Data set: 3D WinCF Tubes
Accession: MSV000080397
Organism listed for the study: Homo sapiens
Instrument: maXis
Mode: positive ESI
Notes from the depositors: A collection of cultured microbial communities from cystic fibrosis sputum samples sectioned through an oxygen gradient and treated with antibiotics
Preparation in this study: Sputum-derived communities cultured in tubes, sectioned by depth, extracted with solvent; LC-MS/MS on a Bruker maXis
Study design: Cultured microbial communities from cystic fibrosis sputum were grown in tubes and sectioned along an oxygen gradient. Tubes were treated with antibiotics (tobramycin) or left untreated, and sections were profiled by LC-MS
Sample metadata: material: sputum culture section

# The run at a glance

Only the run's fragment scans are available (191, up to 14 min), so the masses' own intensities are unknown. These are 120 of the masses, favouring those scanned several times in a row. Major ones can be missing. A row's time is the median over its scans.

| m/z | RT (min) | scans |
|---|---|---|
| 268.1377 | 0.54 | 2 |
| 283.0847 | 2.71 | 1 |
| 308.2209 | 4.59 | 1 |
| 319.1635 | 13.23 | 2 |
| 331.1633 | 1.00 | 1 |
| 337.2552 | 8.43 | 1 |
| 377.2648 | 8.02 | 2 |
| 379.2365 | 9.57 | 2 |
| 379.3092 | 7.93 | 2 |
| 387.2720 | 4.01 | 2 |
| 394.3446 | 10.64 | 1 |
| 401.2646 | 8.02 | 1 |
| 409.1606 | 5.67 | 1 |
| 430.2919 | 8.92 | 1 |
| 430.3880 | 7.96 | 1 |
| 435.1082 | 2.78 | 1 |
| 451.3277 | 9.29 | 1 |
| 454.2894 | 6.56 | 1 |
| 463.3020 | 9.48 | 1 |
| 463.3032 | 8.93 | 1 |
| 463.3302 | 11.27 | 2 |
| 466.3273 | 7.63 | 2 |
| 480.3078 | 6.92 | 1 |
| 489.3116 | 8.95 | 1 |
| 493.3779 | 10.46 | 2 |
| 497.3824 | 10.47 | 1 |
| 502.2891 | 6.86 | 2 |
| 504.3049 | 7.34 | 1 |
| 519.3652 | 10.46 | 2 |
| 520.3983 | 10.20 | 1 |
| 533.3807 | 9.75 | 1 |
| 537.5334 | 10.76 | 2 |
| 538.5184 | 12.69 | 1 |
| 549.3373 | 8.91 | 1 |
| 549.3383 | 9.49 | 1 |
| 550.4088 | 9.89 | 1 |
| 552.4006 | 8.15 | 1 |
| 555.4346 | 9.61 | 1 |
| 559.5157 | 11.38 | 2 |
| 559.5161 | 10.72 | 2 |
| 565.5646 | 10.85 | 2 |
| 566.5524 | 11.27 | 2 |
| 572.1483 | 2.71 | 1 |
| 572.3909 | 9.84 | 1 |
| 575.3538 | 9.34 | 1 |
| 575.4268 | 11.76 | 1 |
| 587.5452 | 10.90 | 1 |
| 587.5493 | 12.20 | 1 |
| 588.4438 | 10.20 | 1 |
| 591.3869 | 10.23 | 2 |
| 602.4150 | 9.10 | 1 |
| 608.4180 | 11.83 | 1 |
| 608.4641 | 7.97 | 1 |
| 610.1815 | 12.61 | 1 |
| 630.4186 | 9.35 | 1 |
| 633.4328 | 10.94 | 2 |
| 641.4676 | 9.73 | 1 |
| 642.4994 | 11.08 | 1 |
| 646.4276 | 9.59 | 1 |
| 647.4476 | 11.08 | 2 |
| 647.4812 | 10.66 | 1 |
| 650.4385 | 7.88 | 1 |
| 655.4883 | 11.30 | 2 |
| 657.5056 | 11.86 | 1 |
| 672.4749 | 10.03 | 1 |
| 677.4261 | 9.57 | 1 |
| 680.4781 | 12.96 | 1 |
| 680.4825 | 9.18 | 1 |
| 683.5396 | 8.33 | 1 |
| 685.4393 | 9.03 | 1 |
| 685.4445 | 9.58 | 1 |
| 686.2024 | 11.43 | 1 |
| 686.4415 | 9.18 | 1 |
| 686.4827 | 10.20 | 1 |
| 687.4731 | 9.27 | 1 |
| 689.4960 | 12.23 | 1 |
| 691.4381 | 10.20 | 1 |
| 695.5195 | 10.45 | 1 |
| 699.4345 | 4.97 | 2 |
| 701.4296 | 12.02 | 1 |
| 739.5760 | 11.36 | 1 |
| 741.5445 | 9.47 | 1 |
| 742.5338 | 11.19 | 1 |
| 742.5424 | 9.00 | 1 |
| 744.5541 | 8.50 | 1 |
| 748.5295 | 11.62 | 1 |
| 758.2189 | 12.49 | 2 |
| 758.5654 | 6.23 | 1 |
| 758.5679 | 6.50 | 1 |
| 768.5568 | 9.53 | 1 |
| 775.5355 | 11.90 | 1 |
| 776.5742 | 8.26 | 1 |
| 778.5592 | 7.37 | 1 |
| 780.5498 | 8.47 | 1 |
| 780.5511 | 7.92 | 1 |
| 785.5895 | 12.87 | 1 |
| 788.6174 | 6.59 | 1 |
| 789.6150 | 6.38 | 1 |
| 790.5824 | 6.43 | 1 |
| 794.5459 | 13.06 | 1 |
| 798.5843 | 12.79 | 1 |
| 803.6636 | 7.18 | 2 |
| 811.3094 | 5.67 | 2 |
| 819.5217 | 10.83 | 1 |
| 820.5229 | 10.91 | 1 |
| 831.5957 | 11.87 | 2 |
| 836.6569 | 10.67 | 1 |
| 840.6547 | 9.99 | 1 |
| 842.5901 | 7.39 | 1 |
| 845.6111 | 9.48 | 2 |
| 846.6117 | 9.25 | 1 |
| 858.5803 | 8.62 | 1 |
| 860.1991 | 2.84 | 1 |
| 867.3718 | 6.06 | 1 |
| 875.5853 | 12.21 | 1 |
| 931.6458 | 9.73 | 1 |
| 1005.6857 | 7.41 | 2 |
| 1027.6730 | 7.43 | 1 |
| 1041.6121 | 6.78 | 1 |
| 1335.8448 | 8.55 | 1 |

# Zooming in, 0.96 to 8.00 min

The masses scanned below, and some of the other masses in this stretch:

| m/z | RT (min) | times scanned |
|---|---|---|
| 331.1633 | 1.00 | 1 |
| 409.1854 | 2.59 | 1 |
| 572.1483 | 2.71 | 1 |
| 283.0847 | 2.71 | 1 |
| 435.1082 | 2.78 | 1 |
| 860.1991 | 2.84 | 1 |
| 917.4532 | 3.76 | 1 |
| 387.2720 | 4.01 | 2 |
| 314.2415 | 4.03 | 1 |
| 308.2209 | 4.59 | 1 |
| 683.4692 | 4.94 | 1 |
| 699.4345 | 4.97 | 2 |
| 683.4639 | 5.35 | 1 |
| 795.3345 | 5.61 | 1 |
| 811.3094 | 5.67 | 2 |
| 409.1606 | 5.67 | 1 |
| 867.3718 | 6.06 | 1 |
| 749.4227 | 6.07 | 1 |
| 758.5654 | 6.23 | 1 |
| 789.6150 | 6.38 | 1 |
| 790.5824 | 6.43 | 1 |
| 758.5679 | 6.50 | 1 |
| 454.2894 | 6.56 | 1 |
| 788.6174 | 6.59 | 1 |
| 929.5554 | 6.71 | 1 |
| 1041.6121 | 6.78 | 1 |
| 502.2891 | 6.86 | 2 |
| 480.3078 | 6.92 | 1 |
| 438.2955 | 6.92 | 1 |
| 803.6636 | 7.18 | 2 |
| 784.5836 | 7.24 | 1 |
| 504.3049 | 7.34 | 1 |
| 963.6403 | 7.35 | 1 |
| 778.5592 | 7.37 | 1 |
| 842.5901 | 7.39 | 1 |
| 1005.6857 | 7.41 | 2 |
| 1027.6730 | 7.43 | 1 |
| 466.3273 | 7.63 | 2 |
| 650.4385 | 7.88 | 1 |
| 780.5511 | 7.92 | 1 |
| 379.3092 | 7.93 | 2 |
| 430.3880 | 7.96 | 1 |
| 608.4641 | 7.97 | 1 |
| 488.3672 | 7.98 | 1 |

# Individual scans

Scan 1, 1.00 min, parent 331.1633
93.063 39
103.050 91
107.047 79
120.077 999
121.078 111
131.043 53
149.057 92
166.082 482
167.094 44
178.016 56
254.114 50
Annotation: The ion is C18H23N2O4+. A better scan would help confirm this.
Peak assignments:
m/z 103.050 C3H7N2O2+
m/z 131.043 C4H7N2O3+

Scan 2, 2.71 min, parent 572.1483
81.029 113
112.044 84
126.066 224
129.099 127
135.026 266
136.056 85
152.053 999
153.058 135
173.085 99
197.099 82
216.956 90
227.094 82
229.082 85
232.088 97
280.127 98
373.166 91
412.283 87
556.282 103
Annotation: Tentative composition C20H27N7O11P+.
Ranked candidates for C20H26N7O11P [M+H]+:
23% Cc1cn(C2CC(OP(=O)(O)OCC3OC(n4cnc5c(=O)[nH]c(N)nc54)CC3O)C(CO)O2)c(=O)[nH]c1=O
8% Cc1cn(C2CC(CO)C(OP(=O)(O)OCC3OC(n4cnc5c(=O)[nH]c(N)nc54)CC3O)O2)c(=O)[nH]c1=O
5% Cc1cn(C2CC(O)C(COP(=O)(O)OC3CC(n4cnc5c(=O)[nH]c(N)nc54)OC3CO)O2)c(=O)[nH]c1=O
64% not listed
Peak assignments:
m/z 126.066 C5H8N3O+

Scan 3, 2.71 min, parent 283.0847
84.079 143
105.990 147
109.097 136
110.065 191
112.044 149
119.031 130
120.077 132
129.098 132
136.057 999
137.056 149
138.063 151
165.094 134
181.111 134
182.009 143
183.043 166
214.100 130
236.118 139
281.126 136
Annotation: Low-mass fragments fit 84.079 C5H10N+. No confident formula. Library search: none.

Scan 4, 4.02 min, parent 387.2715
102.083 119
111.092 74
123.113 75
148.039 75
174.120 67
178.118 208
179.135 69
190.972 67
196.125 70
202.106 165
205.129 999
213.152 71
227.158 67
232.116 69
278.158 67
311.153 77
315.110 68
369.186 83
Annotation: The ion is C20H36N4NaO2+. A better scan would help confirm this.
Peak assignments:
m/z 111.092 C6H11N2+
m/z 148.039 C8H6NO2+
m/z 205.129 C10H18N2NaO+

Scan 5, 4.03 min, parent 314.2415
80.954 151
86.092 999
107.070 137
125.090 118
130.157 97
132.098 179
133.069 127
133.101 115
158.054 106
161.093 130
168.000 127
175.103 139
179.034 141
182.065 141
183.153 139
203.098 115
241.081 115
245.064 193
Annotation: Low-mass fragments fit 107.070 C4H11O3+. No confident formula. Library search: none.

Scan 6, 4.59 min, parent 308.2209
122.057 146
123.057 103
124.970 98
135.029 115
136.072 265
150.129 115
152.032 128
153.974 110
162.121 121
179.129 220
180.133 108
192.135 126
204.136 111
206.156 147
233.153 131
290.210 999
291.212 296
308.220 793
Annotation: Tentative composition C18H30NO3+.

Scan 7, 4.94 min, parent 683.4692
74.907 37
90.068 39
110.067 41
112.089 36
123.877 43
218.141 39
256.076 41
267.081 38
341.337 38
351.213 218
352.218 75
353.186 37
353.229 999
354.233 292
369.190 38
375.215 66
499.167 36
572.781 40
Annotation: Tentative composition C36H68NaO10+.

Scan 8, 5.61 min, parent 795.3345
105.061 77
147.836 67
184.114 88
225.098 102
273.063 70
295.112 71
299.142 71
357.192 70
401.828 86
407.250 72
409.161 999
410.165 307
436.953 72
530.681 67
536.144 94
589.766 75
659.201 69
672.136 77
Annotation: Tentative composition C44H52NaO12+. This ion alone may not settle the call.
Peak assignments:
m/z 225.098 C8H17O7+
m/z 357.192 C18H29O7+

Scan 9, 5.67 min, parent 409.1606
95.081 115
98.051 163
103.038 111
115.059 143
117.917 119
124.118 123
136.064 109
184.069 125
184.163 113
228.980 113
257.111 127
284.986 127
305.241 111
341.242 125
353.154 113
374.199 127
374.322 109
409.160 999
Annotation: Tentative composition C22H26NaO6+. A better scan would help confirm this. Some main peaks are unassigned, so the spectrum may be mixed.

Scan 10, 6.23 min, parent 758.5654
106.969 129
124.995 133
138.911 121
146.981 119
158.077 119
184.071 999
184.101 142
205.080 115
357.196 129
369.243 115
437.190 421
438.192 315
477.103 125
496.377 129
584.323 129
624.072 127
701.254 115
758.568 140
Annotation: Tentative composition C42H81NO8P+.

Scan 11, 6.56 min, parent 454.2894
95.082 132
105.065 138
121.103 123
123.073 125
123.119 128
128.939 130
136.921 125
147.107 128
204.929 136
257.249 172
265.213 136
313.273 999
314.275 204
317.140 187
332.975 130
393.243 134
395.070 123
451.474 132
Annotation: The ion is C21H45NO7P+. A better scan would help confirm this.

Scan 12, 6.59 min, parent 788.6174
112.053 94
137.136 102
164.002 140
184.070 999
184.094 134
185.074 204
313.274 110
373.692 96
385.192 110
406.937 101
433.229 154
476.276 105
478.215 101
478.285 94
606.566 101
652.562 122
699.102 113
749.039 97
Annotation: Tentative composition C44H87NO8P+.

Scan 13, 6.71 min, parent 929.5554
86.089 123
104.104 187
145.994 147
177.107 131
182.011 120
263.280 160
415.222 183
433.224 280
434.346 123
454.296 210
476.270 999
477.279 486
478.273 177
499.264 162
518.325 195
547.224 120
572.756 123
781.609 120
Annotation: Tentative composition C42H88N2NaO14P2+. This ion alone may not settle the call.
Peak assignments:
m/z 434.346 C23H48NO6+

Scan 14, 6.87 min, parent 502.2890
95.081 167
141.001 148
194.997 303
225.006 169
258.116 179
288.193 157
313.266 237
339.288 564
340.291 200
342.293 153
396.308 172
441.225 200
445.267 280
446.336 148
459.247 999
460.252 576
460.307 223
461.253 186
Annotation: Probably LPE 18:1, C23H46NO7P, as [M+Na]+.
Peak assignments:
m/z 459.247 C21H41NaO7P+ loss of C2H5N

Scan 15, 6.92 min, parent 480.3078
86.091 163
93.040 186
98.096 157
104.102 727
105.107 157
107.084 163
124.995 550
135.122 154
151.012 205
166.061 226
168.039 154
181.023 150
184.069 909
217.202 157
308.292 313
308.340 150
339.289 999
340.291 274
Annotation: Comes out with scan 14, and the two masses fit one molecule, C23H46NO7P, as [M+Na]+ there and [M+H]+ here. The ion is then C23H47NO7P+.

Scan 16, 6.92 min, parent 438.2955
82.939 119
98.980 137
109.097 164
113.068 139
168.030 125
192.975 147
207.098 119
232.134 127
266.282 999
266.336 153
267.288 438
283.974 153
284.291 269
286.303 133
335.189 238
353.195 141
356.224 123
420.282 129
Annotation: The ion is C21H45NO6P+. A better scan would help confirm this.

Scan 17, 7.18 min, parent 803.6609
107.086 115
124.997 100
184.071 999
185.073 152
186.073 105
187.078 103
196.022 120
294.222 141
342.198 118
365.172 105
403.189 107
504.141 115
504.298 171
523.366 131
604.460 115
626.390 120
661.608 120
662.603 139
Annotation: Tentative composition C45H92N2O7P+.

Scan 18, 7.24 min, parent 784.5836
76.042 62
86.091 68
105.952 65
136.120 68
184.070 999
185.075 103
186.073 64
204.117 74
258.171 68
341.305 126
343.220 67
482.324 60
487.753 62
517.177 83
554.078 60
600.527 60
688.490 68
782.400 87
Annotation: The ion is C44H83NO8P+.

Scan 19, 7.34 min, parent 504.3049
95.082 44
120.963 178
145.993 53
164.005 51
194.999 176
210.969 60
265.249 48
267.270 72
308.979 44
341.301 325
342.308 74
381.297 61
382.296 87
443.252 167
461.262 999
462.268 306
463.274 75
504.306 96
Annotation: A weak lead: LPE 18:0, C23H48NO7P, [M+Na]+.
Peak assignments:
m/z 265.249 C16H34NaO+
m/z 267.270 C18H35O+
m/z 381.297 C21H42NaO4+
m/z 443.252 C21H41NaO6P+ loss of C2H7NO
m/z 461.262 C21H43NaO7P+ loss of C2H5N
m/z 504.306 precursor

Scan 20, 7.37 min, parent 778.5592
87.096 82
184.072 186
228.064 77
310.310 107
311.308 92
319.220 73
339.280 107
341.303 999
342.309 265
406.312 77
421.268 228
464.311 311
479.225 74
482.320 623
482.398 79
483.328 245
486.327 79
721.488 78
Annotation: Tentative composition C41H81NO10P+. Class: Glycerophospholipids.
Peak assignments:
m/z 310.310 C20H40NO+
m/z 341.303 C21H41O3+
m/z 421.268 C21H42O6P+
m/z 464.311 C23H47NO6P+
m/z 482.320 C23H49NO7P+
m/z 482.398 C25H57NO5P+
m/z 483.328 C27H47O7+

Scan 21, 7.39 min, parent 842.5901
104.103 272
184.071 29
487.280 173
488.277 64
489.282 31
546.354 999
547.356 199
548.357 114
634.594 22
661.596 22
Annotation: Tentative composition C46H85NO10P+. A better scan would help confirm this.
Peak assignments:
m/z 487.280 C25H44O7P+
m/z 488.277 C24H43NO7P+
m/z 546.354 C28H53NO7P+

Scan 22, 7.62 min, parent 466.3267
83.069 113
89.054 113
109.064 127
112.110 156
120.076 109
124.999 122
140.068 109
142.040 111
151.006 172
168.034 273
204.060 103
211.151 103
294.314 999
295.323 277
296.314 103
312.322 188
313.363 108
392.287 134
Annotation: A weak lead: LPE O-18:1, C23H48NO6P, [M+H]+. A better scan would help confirm this.
Peak assignments:
m/z 109.064 C7H9O+
m/z 124.999 C2H6O4P+
m/z 294.314 C20H40N+

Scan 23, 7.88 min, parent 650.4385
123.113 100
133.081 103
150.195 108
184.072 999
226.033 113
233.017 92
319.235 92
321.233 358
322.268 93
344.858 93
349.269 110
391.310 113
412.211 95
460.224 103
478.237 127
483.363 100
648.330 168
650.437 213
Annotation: Probably PC 25:1;O, C33H64NO9P, as [M+H]+.
Peak assignments:
m/z 226.033 C9H8NO6+
m/z 412.211 C17H35NO8P+
m/z 483.363 C28H51O6+
m/z 650.437 precursor

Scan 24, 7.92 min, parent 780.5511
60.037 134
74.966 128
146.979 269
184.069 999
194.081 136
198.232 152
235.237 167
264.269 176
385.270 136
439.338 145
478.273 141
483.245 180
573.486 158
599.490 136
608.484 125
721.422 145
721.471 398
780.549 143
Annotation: Tentative composition C44H79NO8P+. Class: Glycerophospholipids.
Peak assignments:
m/z 194.081 C10H12NO3+
m/z 264.269 C18H34N+
m/z 439.338 C26H47O5+
m/z 478.273 C26H41NO5P+
m/z 483.245 C25H40O7P+
m/z 573.486 C37H65O4+
m/z 721.471 C41H70O8P+ loss of C3H9N
m/z 780.549 precursor

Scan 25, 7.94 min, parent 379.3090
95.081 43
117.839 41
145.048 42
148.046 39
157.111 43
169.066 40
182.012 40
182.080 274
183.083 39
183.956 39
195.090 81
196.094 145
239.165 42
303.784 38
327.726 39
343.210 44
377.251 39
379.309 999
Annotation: Tentative composition C24H40N2Na+. A better scan would help confirm this.

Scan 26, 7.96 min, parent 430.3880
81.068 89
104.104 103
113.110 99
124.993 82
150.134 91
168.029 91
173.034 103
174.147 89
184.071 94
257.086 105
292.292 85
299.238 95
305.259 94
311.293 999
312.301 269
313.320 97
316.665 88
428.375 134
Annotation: Tentative composition C25H52NO4+.
Peak assignments:
m/z 81.068 C6H9+
m/z 174.147 C9H20NO2+
m/z 311.293 C20H39O2+

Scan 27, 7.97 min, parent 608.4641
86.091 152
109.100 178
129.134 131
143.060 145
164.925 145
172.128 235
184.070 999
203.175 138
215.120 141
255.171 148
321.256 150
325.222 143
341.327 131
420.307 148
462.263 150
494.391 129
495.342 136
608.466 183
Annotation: Tentative composition C32H67NO7P+.

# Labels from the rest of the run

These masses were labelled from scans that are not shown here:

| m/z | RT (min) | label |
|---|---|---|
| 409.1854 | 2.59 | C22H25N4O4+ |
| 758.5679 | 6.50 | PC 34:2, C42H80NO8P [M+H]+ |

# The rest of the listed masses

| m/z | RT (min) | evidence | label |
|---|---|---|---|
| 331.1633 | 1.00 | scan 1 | probably C18H23N2O4+ |
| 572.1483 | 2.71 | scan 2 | tentatively C20H27N7O11P+ |
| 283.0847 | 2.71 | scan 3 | unlabelled |
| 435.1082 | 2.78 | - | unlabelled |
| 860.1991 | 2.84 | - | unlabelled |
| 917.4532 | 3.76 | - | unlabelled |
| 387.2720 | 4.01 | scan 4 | probably C20H36N4NaO2+ |
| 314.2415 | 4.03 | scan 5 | unlabelled |
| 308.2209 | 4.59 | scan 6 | tentatively C18H30NO3+ |
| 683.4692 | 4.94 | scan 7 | tentatively C36H68NaO10+ |
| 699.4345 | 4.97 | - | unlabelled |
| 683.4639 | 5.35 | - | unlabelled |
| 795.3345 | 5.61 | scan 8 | tentatively C44H52NaO12+ |
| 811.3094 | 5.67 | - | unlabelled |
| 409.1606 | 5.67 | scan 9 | tentatively C22H26NaO6+ (the spectrum may be mixed) |
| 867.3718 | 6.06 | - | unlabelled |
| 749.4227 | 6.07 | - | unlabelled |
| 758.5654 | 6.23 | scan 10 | tentatively C42H81NO8P+ |
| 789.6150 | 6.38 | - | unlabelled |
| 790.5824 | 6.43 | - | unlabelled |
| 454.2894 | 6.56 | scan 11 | probably C21H45NO7P+ |
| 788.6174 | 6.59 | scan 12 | tentatively C44H87NO8P+ |
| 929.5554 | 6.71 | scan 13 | tentatively C42H88N2NaO14P2+ |
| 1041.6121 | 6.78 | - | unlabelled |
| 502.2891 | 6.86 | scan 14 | likely LPE 18:1, C23H46NO7P [M+Na]+ |
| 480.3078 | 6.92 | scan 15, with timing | probably [M+H]+ of the molecule that gives 502.2891 (likely LPE 18:1) |
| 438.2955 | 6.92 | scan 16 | probably C21H45NO6P+ |
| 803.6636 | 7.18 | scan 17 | tentatively C45H92N2O7P+ |
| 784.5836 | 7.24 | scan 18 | probably C44H83NO8P+ |
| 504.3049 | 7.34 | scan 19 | tentatively LPE 18:0, C23H48NO7P [M+Na]+ |
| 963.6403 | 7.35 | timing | probably [2M+H]+ of the molecule that gives 504.3049 (tentatively LPE 18:0) |
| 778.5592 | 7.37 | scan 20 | tentatively C41H81NO10P+ |
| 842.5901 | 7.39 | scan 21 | tentatively C46H85NO10P+ |
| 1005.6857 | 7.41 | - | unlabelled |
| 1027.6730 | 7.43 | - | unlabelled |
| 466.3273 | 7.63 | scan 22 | tentatively LPE O-18:1, C23H48NO6P [M+H]+ |
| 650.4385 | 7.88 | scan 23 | likely PC 25:1;O, C33H64NO9P [M+H]+ |
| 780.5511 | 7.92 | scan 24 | tentatively C44H79NO8P+ |
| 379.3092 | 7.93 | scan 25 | tentatively C24H40N2Na+ |
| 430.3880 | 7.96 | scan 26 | tentatively C25H52NO4+ |
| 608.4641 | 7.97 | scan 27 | tentatively C32H67NO7P+ |
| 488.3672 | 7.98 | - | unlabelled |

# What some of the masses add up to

- At 6.86 min, 2 masses probably come from one molecule, likely LPE 18:1 (C23H46NO7P): 502.2891 [M+Na]+ and 480.3078 [M+H]+.
- At 7.34 min, 2 masses probably come from one molecule, tentatively LPE 18:0 (C23H48NO7P): 504.3049 [M+Na]+ and 963.6403 [2M+H]+.